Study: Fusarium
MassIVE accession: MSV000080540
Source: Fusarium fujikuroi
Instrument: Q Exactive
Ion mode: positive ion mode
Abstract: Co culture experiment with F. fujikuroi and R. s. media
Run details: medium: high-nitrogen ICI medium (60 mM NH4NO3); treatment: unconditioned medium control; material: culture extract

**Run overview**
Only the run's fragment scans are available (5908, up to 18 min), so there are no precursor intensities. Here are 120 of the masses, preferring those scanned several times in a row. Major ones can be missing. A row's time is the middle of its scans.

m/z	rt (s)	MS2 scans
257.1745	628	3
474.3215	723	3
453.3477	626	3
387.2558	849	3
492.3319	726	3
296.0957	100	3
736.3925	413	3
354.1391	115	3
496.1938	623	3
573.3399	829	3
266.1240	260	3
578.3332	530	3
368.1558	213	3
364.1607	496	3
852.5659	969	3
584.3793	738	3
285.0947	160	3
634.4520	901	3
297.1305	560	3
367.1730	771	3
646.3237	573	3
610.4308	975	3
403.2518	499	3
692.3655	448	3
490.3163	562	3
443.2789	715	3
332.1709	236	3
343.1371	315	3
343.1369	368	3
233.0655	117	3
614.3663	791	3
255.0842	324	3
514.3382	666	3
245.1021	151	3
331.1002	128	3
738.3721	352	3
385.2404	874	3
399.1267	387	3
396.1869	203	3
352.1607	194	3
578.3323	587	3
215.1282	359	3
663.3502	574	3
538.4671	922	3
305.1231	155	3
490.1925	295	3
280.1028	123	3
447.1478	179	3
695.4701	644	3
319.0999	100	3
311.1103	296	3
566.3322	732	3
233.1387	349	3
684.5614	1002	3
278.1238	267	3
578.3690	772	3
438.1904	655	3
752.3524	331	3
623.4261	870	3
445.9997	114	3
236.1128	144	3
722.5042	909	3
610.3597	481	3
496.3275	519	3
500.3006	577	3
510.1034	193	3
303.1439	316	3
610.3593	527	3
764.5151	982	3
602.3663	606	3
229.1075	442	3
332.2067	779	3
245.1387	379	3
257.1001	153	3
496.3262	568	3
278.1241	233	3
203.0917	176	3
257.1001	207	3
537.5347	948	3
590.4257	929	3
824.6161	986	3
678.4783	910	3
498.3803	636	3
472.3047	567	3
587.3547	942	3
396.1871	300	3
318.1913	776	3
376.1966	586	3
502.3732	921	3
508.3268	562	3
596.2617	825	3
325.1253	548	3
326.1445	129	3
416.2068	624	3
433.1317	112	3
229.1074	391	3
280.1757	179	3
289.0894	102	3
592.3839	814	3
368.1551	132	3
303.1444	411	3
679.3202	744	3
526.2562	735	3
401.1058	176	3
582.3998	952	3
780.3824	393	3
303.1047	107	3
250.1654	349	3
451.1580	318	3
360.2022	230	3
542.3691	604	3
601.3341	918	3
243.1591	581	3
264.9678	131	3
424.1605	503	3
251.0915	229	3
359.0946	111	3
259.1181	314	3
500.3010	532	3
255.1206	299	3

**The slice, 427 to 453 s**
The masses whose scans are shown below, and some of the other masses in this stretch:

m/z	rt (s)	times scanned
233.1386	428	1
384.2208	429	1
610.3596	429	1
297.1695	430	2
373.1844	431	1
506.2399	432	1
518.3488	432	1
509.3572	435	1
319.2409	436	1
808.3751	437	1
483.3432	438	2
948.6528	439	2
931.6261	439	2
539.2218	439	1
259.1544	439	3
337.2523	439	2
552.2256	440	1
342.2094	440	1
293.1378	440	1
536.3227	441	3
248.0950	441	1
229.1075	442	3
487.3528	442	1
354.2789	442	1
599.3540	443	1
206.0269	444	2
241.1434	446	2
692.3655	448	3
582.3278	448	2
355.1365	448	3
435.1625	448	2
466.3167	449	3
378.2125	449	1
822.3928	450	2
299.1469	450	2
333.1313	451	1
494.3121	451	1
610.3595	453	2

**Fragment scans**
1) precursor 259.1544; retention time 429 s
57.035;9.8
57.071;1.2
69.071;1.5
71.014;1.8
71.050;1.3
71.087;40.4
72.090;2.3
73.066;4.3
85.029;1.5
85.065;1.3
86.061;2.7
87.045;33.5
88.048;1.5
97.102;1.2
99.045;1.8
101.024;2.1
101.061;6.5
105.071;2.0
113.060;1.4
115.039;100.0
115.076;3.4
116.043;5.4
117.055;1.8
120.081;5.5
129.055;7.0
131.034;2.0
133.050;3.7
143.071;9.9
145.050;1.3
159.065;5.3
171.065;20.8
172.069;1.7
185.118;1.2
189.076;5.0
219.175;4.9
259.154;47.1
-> Ion C13H23O5+, likely [M+H]+ of C13H22O5; structure open. A better scan would help confirm this. Confidence 0.78.
Peak assignments:
259.154 C13H23O5+ precursor
189.076 C8H13O5+ loss of C5H10
171.065 C8H11O4+ loss of C5H12O
159.065 C7H11O4+ loss of C6H12O
129.055 C6H9O3+ loss of C7H14O2
115.039 C5H7O3+ loss of C8H16O2
101.061 C5H9O2+ loss of C8H14O3
87.045 C4H7O2+ loss of C9H16O3
73.066 C4H9O+ loss of C9H14O4
71.087 C5H11+ loss of C8H12O5
57.035 C3H5O+

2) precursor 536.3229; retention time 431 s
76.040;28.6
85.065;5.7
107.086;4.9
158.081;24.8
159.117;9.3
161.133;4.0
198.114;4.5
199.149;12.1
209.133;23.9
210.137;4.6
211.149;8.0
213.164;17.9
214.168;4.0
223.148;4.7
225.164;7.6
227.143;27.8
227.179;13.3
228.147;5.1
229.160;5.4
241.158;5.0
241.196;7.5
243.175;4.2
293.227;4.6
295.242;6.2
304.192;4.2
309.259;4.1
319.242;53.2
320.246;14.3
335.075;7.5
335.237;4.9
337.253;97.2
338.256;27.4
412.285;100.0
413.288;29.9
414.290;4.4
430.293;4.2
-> Low-mass fragments fit 159.117 C12H15+, 85.065 C5H9O+, 76.040 C2H6NO2+.

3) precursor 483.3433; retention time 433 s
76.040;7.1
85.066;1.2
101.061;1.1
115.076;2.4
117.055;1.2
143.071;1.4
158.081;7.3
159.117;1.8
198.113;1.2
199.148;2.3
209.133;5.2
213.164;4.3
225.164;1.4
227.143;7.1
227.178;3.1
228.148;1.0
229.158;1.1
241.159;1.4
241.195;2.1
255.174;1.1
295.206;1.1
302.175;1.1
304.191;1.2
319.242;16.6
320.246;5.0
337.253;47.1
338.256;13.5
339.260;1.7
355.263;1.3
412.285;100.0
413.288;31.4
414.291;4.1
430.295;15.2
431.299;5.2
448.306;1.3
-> Tentatively glycocholic acid, CC(CCC(=O)NCC(=O)O)C1CCC2C3C(O)CC4CC(O)CCC4(C)C3CC(O)C12C (C26H43NO6, [M+NH4]+). Confidence 0.68. Class: Steroids and steroid derivatives.
Candidates for C26H43NO6 [M+NH4]+, with the chance of each:
glycocholic acid, CC(CCC(=O)NCC(=O)O)C1CCC2C3C(O)CC4CC(O)CCC4(C)C3CC(O)C12C: 0.68
CC(CCC(=O)NCC(=O)O)C1CCC2C3(O)CCC4CC(O)CCC4(C)C3CC(O)C12C: 0.04
glycohyocholic acid, CC(CCC(=O)NCC(=O)O)C1CCC2C3C(O)C(O)C4CC(O)CCC4(C)C3CCC12C: 0.03
something else: 0.25
Peak assignments:
430.295 C26H40NO4+ loss of 2 H2O + NH3
412.285 C26H38NO3+
337.253 C24H33O+
319.242 C24H31+
227.143 C16H19O+
213.164 C16H21+
209.133 C16H17+
158.081 C7H12NO3+
76.040 C2H6NO2+

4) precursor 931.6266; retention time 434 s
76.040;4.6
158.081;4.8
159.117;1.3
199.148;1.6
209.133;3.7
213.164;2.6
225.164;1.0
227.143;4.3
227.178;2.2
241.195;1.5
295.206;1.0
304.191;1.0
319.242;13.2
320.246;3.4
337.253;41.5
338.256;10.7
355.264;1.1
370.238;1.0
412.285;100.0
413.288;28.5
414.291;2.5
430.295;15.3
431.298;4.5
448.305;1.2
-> Appears at about the same time as scan 3, and together they fit one molecule, C26H43NO6, as [M+NH4]+ there and [2M+H]+ here. So this ion is probably C52H87N2O12+.
Peak assignments:
430.295 C26H40NO4+
412.285 C26H38NO3+
337.253 C24H33O+
319.242 C24H31+
227.143 C16H19O+
158.081 C7H12NO3+
76.040 C2H6NO2+

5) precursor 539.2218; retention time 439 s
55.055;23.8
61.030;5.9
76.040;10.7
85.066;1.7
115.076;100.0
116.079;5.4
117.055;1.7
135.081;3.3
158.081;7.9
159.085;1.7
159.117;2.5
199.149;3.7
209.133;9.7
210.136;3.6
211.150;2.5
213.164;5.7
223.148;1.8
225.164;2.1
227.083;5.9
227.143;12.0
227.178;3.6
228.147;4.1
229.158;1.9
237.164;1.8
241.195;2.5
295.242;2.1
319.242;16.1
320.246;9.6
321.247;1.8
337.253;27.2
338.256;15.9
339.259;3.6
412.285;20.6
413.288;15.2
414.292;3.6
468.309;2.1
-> Low-mass fragments fit 76.040 C2H6NO2+, 61.030 C2H5O2+.

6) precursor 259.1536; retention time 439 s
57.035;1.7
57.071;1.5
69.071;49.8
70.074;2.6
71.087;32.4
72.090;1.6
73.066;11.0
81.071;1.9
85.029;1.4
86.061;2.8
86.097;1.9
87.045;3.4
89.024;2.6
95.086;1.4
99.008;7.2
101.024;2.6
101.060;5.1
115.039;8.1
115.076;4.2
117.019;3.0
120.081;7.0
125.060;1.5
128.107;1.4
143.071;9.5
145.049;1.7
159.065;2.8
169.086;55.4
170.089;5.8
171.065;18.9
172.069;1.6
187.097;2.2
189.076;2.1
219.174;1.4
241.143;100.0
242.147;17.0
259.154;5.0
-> Ion C13H23O5+, likely [M+H]+ of C13H22O5; structure open. Confidence 0.89.
Peak assignments:
259.154 C13H23O5+ precursor
241.143 C13H21O4+ loss of H2O
171.065 C8H11O4+ loss of C5H12O
169.086 C9H13O3+ loss of C4H10O2
115.076 C6H11O2+ loss of C7H12O3
115.039 C5H7O3+ loss of C8H16O2
101.060 C5H9O2+ loss of C8H14O3
99.008 C4H3O3+ loss of C9H20O2
73.066 C4H9O+ loss of C9H14O4
71.087 C5H11+ loss of C8H12O5
69.071 C5H9+ loss of C8H14O5

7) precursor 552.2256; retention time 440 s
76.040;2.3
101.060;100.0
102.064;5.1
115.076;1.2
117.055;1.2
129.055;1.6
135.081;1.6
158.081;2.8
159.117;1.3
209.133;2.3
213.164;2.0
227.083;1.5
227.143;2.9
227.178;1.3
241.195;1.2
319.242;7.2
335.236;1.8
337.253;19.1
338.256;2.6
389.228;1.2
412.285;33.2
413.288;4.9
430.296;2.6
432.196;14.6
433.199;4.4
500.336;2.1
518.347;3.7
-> Low-mass fragments fit 101.060 C5H9O2+. Ranked ion formulas (unconfirmed): C27H38NO9S+, score 0.13.

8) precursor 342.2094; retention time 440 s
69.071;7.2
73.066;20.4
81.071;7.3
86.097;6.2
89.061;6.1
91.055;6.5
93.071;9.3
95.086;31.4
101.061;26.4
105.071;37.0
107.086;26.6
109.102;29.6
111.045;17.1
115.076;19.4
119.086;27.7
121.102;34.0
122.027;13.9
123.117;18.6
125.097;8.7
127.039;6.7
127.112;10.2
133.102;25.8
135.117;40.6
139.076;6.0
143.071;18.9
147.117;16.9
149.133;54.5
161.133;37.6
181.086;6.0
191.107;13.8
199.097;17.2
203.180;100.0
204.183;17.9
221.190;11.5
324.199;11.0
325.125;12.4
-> Tentative composition C18H32NO3S+. Confidence 0.72.
Peak assignments:
324.199 C18H30NO2S+ loss of H2O
221.190 C15H25O+ loss of C3H7NO2S
203.180 C15H23+ loss of C3H9NO3S
191.107 C12H15O2+
181.086 C10H13O3+ loss of C8H19NS
161.133 C12H17+ loss of C6H15NO3S
149.133 C11H17+ loss of C7H15NO3S
147.117 C11H15+ loss of C7H17NO3S
139.076 C8H11O2+
135.117 C10H15+
133.102 C10H13+
127.112 C8H15O+
127.039 C6H7O3+
125.097 C8H13O+
123.117 C9H15+
122.027 C3H8NO2S+
121.102 C9H13+
119.086 C9H11+
115.076 C6H11O2+
111.045 C6H7O2+
109.102 C8H13+
107.086 C8H11+
105.071 C8H9+
101.061 C5H9O2+
95.086 C7H11+
93.071 C7H9+
91.055 C7H7+
86.097 C5H12N+
81.071 C6H9+
73.066 C4H9O+
69.071 C5H9+

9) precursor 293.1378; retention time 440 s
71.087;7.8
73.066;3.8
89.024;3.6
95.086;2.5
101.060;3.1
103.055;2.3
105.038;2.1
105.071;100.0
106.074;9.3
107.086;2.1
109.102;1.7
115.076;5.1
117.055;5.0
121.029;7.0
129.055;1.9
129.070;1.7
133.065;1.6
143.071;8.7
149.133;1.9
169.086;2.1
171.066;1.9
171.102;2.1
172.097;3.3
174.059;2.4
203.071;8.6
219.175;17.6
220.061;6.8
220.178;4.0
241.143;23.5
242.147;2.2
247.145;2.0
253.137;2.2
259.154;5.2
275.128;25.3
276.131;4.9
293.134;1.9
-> Tentative composition C16H21O5+. Confidence 0.72.
Peak assignments:
275.128 C16H19O4+ loss of H2O
203.071 C12H11O3+ loss of C4H10O2
121.029 C7H5O2+ loss of C9H16O3
117.055 C5H9O3+ loss of C11H12O2
115.076 C6H11O2+ loss of C10H10O3
105.071 C8H9+ loss of C8H12O5
71.087 C5H11+

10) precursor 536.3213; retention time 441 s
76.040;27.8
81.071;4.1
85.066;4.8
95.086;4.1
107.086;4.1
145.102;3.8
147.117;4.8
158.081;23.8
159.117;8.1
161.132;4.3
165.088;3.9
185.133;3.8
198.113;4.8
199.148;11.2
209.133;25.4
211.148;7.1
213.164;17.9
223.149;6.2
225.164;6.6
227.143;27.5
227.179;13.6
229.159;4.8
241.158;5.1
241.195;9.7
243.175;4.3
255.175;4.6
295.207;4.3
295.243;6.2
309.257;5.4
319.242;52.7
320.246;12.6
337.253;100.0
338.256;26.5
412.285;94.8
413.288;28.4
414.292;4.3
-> Low-mass fragments fit 159.117 C12H15+, 76.040 C2H6NO2+.

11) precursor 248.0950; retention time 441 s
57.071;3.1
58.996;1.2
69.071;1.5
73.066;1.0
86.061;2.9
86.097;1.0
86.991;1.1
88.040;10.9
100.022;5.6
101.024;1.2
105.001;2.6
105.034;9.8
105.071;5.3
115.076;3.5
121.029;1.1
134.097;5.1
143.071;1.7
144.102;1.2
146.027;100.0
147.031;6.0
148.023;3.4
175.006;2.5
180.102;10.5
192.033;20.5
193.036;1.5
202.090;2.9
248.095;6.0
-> Ion C10H18NO4S+, likely [M+H]+ of C10H17NO4S; structure open. Confidence 0.99.
Peak assignments:
248.095 C10H18NO4S+ precursor
192.033 C6H10NO4S+ loss of C4H8
180.102 C10H14NO2+
146.027 C5H8NO2S+ loss of C5H10O2
134.097 C9H12N+
105.071 C8H9+
105.034 C7H5O+
100.022 C4H6NS+ loss of C6H12O4
88.040 C3H6NO2+ loss of C7H12O2S

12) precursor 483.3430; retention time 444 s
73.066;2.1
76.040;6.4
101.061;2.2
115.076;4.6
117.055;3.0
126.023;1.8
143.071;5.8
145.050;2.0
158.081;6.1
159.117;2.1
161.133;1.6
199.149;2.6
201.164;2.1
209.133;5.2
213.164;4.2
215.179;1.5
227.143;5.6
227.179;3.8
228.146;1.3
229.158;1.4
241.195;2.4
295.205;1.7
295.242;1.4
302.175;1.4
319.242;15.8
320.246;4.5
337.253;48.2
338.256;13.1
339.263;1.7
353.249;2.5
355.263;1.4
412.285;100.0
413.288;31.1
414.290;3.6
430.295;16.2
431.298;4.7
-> Tentatively glycocholic acid, CC(CCC(=O)NCC(=O)O)C1CCC2C3C(O)CC4CC(O)CCC4(C)C3CC(O)C12C (C26H43NO6, [M+NH4]+). Confidence 0.70. Class: Steroids and steroid derivatives.
Candidates for C26H43NO6 [M+NH4]+, with the chance of each:
glycocholic acid, CC(CCC(=O)NCC(=O)O)C1CCC2C3C(O)CC4CC(O)CCC4(C)C3CC(O)C12C: 0.70
glycohyocholic acid, CC(CCC(=O)NCC(=O)O)C1CCC2C3C(O)C(O)C4CC(O)CCC4(C)C3CCC12C: 0.06
CC(CCC(=O)NCC(=O)O)C1CCC2C3(O)CCC4CC(O)CCC4(C)C3CC(O)C12C: 0.03
something else: 0.21
Peak assignments:
430.295 C26H40NO4+ loss of 2 H2O + NH3
412.285 C26H38NO3+
337.253 C24H33O+
319.242 C24H31+
227.143 C16H19O+
213.164 C16H21+
209.133 C16H17+
158.081 C7H12NO3+
115.076 C6H11O2+
76.040 C2H6NO2+

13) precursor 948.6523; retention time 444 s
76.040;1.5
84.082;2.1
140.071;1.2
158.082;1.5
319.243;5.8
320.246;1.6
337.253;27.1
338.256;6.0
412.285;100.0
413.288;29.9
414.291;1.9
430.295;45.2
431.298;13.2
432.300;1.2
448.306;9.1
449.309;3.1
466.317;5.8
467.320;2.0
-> Elutes with scan 3, and the two masses fit one molecule, C26H43NO6, as [M+NH4]+ there and [2M+NH4]+ here. Likely glycocholic acid, CC(CCC(=O)NCC(=O)O)C1CCC2C3C(O)CC4CC(O)CCC4(C)C3CC(O)C12C (C26H43NO6, [2M+NH4]+). Another ion of the same compound would help confirm this. Confidence 0.71.
Peak assignments:
466.317 C26H44NO6+
430.295 C26H40NO4+
412.285 C26H38NO3+
337.253 C24H33O+
319.243 C24H31+

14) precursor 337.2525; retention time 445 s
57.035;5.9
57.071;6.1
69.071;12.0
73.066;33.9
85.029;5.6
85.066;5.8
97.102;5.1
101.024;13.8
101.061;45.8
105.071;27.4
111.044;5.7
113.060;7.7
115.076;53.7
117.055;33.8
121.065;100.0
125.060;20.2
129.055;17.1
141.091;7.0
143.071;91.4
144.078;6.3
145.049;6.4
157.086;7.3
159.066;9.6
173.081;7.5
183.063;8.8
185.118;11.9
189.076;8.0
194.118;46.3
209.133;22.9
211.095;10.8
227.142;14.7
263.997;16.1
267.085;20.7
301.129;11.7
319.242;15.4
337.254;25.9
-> Tentative composition C24H33O+. May be an in-source fragment. Some main peaks are unassigned, so the spectrum may be mixed.

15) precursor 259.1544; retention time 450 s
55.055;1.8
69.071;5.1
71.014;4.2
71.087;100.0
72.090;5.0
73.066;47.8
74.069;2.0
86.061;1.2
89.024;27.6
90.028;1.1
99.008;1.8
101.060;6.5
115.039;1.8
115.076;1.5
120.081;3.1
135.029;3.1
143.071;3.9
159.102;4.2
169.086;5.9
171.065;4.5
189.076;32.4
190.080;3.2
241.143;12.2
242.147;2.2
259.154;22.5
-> Tentative composition C13H23O5+. Confidence 0.61.
Peak assignments:
259.154 C13H23O5+ precursor
241.143 C13H21O4+ loss of H2O
189.076 C8H13O5+ loss of C5H10
171.065 C8H11O4+ loss of C5H12O
169.086 C9H13O3+ loss of C4H10O2
159.102 C8H15O3+ loss of C5H8O2
101.060 C5H9O2+ loss of C8H14O3
89.024 C3H5O3+ loss of C10H18O2
73.066 C4H9O+ loss of C9H14O4
71.087 C5H11+ loss of C8H12O5
71.014 C3H3O2+ loss of C10H20O3
69.071 C5H9+ loss of C8H14O5

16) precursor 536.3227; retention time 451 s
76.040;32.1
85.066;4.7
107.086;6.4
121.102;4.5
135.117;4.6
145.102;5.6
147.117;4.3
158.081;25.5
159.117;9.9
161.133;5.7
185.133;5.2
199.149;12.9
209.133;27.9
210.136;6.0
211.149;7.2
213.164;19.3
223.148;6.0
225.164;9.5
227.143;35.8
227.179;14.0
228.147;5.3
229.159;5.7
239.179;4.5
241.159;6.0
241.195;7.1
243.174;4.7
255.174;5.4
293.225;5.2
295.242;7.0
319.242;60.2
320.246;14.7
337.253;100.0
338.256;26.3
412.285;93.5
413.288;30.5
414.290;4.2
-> Low-mass fragments fit 161.133 C12H17+, 159.117 C12H15+, 145.102 C11H13+, 107.086 C8H11+, 76.040 C2H6NO2+.

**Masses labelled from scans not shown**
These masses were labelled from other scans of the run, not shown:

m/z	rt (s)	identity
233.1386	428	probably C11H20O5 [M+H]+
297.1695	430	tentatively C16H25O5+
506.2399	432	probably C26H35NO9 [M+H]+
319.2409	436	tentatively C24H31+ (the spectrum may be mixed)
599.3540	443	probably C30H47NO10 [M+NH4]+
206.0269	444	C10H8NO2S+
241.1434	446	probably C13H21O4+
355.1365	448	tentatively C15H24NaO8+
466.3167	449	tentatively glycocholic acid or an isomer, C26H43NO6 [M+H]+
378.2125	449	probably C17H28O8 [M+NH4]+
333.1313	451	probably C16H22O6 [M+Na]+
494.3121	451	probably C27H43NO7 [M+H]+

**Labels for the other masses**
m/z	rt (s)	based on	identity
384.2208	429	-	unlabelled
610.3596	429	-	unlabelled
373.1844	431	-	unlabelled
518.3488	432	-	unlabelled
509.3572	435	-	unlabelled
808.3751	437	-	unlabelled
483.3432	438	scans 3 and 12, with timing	probably [M+NH4]+ of the molecule that gives 948.6528 (likely glycocholic acid)
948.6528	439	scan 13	likely glycocholic acid, C26H43NO6 [2M+NH4]+
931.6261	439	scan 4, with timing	probably [2M+H]+ of the molecule that gives 948.6528 (likely glycocholic acid)
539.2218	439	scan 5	unlabelled
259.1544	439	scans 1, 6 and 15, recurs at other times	probably C13H22O5 [M+H]+ (perhaps background, or a peak's tail)
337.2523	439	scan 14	tentatively C24H33O+ (the spectrum may be mixed)
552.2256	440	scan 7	unlabelled
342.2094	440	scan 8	tentatively C18H32NO3S+
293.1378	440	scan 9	tentatively C16H21O5+
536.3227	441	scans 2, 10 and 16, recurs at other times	unlabelled (perhaps background, or a peak's tail)
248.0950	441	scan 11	probably C10H17NO4S [M+H]+
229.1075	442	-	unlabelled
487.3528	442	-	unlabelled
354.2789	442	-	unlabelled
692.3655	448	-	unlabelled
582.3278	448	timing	probably [M+H]+ of the molecule that gives 599.3540 (C30H47NO10)
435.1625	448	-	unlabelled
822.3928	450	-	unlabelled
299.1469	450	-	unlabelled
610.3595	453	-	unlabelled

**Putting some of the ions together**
- At 439 s, 3 masses probably come from one molecule, likely glycocholic acid (C26H43NO6): 948.6528 [2M+NH4]+, 483.3432 [M+NH4]+ and 931.6261 [2M+H]+.
- At 443 s, 2 masses probably come from one molecule, C30H47NO10: 599.3540 [M+NH4]+ and 582.3278 [M+H]+.